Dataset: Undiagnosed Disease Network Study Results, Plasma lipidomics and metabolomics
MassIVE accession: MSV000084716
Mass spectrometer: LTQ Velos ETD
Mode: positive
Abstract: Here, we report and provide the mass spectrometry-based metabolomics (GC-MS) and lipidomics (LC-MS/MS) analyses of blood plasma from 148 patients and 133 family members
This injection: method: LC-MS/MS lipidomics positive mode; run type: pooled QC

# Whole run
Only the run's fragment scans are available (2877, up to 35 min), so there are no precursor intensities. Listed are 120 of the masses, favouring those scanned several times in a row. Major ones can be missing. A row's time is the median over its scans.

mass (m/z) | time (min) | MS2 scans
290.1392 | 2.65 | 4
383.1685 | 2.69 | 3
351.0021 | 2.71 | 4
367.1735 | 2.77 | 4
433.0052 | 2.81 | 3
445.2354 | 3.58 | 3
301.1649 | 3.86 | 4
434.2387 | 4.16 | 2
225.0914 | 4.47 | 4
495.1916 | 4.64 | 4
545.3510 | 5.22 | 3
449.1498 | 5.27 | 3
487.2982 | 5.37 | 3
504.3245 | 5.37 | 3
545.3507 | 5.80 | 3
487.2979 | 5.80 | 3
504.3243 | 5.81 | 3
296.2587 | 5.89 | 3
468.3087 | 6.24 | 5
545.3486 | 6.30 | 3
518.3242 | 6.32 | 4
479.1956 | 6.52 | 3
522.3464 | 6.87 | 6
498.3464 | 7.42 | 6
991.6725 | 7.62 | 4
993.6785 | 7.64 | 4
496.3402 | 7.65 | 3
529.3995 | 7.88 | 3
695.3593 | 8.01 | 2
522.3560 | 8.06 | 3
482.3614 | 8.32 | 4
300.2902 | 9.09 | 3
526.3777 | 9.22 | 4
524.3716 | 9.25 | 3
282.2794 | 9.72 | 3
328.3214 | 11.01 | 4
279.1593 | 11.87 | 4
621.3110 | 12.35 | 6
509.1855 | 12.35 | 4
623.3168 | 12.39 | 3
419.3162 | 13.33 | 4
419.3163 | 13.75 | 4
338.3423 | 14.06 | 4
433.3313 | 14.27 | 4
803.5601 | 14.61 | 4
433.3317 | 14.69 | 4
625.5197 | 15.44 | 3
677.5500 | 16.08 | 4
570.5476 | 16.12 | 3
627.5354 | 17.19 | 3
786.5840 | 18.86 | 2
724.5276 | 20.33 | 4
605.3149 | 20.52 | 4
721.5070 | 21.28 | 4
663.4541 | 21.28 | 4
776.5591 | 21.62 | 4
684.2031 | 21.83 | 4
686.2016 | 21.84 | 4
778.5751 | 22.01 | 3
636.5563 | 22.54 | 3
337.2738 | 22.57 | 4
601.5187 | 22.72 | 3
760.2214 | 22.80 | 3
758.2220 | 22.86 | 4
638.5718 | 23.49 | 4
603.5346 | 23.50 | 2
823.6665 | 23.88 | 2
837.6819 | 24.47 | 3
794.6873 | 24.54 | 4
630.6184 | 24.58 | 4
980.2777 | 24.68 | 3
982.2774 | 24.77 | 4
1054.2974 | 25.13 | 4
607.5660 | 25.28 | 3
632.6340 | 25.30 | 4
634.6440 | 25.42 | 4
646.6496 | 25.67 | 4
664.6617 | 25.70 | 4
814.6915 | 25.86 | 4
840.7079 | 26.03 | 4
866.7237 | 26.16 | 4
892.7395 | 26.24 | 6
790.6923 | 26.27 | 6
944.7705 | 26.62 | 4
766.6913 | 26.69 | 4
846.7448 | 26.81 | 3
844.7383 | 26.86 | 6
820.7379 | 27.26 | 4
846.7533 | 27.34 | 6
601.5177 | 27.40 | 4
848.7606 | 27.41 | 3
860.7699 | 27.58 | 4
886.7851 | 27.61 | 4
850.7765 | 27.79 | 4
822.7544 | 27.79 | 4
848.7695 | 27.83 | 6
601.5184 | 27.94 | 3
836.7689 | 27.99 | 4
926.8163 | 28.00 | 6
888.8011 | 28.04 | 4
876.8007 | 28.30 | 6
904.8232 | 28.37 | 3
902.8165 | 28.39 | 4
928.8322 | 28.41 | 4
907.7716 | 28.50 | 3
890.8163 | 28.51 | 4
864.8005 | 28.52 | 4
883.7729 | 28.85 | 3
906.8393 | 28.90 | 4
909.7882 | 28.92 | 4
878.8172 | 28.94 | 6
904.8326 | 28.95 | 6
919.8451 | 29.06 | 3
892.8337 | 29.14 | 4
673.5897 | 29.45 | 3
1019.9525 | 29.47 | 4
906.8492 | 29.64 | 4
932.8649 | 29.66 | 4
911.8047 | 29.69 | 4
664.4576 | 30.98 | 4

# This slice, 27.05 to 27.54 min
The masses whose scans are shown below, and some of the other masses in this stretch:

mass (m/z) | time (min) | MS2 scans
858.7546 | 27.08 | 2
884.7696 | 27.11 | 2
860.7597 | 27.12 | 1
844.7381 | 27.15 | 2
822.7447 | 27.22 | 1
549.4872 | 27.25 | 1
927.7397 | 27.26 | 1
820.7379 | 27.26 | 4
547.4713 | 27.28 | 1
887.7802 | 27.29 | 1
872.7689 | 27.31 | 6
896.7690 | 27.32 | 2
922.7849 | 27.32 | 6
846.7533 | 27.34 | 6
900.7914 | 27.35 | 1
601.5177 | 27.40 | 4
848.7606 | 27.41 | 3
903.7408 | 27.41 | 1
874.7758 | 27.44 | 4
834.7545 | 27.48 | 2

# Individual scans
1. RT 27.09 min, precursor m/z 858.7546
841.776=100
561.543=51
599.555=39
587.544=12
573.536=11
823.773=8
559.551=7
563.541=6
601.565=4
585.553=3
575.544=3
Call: Best ion formula, uncertain: C54H100NO6+. Some main peaks are unassigned, so the spectrum may be mixed.

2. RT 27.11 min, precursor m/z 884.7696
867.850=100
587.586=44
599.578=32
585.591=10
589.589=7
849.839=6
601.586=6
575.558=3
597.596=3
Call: Best ion formula, uncertain: C56H102NO6+. Some main peaks are unassigned, so the spectrum may be mixed.

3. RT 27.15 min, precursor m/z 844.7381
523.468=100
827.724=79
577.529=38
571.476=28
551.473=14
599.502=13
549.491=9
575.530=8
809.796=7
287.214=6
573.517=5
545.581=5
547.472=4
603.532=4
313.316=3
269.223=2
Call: Best ion formula, uncertain: C53H98NO6+. A better scan would help confirm this.

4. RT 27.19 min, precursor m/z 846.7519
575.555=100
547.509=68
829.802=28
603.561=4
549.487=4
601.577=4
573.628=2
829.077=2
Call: Best ion formula, uncertain: C53H100NO6+. A better scan would help confirm this. Some main peaks are unassigned, so the spectrum may be mixed.

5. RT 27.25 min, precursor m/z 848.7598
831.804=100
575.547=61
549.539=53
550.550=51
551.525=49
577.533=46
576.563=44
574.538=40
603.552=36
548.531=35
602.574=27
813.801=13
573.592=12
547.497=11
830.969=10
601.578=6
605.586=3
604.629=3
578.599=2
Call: Best ion formula, uncertain: C53H100NO6+. The selected precursor is its M+2 isotope peak.

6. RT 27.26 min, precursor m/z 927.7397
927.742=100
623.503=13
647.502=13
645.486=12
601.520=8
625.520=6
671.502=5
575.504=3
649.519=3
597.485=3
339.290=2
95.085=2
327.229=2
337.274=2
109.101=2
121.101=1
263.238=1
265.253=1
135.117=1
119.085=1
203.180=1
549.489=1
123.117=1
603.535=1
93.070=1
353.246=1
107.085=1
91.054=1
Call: Best ion formula, uncertain: C59H100NaO6+.
Peak formulas, by exact mass: 91.054 C7H7+; 93.070 C7H9+; 95.085 C7H11+; 107.085 C8H11+; 109.101 C8H13+; 119.085 C9H11+; 121.101 C9H13+; 123.117 C9H15+; 135.117 C10H15+; 203.180 C15H23+; 263.238 C18H31O+; 265.253 C18H33O+; 327.229 C20H32NaO2+; 337.274 C21H37O3+; 339.290 C21H39O3+; 353.246 C22H34NaO2+; 549.489 C35H65O4+; 597.485 C37H66NaO4+; 671.502 C43H68NaO4+; 927.742 C59H100NaO6+ (precursor)

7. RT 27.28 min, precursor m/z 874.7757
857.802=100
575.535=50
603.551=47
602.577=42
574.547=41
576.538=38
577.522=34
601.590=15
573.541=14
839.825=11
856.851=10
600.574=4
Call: Best ion formula, uncertain: C55H102NO6+. The selected precursor is its M+2 isotope peak.

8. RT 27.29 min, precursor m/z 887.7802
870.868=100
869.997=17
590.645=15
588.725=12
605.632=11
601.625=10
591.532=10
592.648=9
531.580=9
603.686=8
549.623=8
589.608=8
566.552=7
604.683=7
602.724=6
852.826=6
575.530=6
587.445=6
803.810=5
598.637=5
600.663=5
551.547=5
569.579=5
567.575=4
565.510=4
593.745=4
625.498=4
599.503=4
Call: Composition C55H103N2O6+; not identified further. This ion alone may not settle the call.

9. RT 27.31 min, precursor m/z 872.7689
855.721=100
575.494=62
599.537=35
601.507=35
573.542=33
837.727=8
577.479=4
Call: Best ion formula, uncertain: C55H102NO6+.

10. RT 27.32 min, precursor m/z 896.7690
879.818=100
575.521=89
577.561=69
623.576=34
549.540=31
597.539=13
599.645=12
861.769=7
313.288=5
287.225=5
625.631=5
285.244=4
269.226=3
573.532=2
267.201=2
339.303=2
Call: Best ion formula, uncertain: C57H102NO6+.

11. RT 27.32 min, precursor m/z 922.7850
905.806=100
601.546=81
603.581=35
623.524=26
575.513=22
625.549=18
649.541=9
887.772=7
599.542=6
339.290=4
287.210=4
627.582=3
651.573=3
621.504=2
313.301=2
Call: Composition C59H104NO6+; not identified further.

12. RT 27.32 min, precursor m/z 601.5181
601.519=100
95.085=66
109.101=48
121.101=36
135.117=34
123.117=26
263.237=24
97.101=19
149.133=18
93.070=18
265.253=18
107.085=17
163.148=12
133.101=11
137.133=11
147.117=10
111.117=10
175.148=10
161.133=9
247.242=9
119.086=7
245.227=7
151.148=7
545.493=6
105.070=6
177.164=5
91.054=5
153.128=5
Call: Likely formula C39H70O5 ([M+H-H2O]+, ion C39H69O4+).
Peak formulas, by exact mass: 91.054 C7H7+; 93.070 C7H9+; 95.085 C7H11+; 97.101 C7H13+; 105.070 C8H9+; 107.085 C8H11+; 109.101 C8H13+; 111.117 C8H15+; 119.086 C9H11+; 121.101 C9H13+; 123.117 C9H15+; 133.101 C10H13+; 135.117 C10H15+; 137.133 C10H17+; 147.117 C11H15+; 149.133 C11H17+; 151.148 C11H19+; 153.128 C10H17O+; 161.133 C12H17+; 163.148 C12H19+; 175.148 C13H19+; 177.164 C13H21+; 245.227 C18H29+; 247.242 C18H31+; 263.237 C18H31O+; 265.253 C18H33O+; 545.493 C36H65O3+ loss of C3H4O; 601.519 C39H69O4+ (precursor)

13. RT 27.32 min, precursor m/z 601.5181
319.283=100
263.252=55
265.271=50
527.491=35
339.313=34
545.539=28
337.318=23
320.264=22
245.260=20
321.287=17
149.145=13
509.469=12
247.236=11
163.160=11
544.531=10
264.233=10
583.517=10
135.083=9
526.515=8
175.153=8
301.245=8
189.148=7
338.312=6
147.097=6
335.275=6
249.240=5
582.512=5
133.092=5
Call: Best ion formula, uncertain: C39H69O4+. A better scan would help confirm this.

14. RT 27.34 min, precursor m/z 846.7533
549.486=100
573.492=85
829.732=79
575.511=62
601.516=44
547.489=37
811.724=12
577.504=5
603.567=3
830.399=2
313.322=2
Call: Composition C53H100NO6+; not identified further. A better scan would help confirm this.

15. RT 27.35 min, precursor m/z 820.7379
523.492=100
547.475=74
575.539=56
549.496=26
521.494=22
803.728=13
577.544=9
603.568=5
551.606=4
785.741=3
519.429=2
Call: Best ion formula, uncertain: C51H98NO6+.
Peak formulas, by exact mass: 521.494 C34H65O3+; 547.475 C35H63O4+; 575.539 C38H71O3+

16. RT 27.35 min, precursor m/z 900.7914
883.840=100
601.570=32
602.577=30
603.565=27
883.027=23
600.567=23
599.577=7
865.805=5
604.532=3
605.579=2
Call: Best ion formula, uncertain: C57H104NO6+. The selected precursor is its M+2 isotope peak.

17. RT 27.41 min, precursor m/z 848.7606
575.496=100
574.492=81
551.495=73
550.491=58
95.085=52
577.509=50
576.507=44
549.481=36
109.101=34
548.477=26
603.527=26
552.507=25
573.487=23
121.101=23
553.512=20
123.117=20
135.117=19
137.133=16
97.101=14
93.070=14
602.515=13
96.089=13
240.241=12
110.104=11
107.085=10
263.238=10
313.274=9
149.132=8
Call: Composition C53H100NO6+; not identified further. The selected precursor is its M+2 isotope peak.

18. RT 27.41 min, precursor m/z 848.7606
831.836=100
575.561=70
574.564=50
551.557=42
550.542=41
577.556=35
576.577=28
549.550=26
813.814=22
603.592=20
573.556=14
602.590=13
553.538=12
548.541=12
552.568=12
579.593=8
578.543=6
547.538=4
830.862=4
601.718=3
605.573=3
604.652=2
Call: Composition C53H100NO6+; not identified further. The selected precursor is its M+2 isotope peak.

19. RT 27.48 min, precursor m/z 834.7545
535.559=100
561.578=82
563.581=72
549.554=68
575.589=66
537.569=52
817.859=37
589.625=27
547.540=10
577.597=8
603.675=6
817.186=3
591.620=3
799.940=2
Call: Composition C52H100NO6+; not identified further. A better scan would help confirm this.

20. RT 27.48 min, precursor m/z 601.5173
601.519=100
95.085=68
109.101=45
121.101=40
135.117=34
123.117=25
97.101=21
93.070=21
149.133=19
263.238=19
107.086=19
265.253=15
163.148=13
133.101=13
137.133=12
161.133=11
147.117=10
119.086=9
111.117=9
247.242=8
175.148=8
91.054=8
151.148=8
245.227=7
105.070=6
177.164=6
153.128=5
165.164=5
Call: Likely formula C39H70O5 ([M+H-H2O]+, ion C39H69O4+).
Peak formulas, by exact mass: 91.054 C7H7+; 93.070 C7H9+; 95.085 C7H11+; 97.101 C7H13+; 105.070 C8H9+; 107.086 C8H11+; 109.101 C8H13+; 111.117 C8H15+; 119.086 C9H11+; 121.101 C9H13+; 123.117 C9H15+; 133.101 C10H13+; 135.117 C10H15+; 137.133 C10H17+; 147.117 C11H15+; 149.133 C11H17+; 151.148 C11H19+; 153.128 C10H17O+; 161.133 C12H17+; 163.148 C12H19+; 165.164 C12H21+; 175.148 C13H19+; 177.164 C13H21+; 245.227 C18H29+; 247.242 C18H31+; 263.238 C18H31O+; 265.253 C18H33O+; 601.519 C39H69O4+ (precursor)

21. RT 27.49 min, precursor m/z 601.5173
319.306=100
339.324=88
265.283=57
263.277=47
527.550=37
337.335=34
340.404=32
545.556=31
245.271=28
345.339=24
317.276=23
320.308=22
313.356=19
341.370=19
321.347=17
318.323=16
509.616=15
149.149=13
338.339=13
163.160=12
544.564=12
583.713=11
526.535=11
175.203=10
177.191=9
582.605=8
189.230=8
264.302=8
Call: Best ion formula, uncertain: C39H69O4+. A better scan would help confirm this.

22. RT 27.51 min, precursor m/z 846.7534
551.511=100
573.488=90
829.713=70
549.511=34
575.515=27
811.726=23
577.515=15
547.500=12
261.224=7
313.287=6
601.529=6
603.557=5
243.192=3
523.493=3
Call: Composition C53H100NO6+; not identified further. A better scan would help confirm this.

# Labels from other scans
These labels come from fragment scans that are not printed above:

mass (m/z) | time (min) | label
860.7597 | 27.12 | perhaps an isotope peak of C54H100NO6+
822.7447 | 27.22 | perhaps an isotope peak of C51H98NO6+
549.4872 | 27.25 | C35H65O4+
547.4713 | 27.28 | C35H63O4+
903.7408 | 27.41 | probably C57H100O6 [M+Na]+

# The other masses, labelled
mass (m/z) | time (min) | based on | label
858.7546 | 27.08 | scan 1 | tentatively C54H100NO6+ (the spectrum may be mixed)
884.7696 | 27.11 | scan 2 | tentatively C56H102NO6+ (the spectrum may be mixed)
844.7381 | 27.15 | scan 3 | tentatively C53H98NO6+
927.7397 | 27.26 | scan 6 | tentatively C59H100NaO6+
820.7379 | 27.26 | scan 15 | tentatively C51H98NO6+
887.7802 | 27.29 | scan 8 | probably C55H103N2O6+
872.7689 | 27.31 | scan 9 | tentatively C55H102NO6+
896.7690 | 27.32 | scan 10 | tentatively C57H102NO6+
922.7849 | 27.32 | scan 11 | probably C59H104NO6+
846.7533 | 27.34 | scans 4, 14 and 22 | tentatively C53H100NO6+ (the spectrum may be mixed)
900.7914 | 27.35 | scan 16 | perhaps an isotope peak of C57H104NO6+
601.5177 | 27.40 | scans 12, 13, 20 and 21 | probably C39H70O5 [M+H-H2O]+
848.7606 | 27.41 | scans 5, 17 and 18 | perhaps an isotope peak of C53H100NO6+
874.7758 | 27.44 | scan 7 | perhaps an isotope peak of C55H102NO6+
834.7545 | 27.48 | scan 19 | probably C52H100NO6+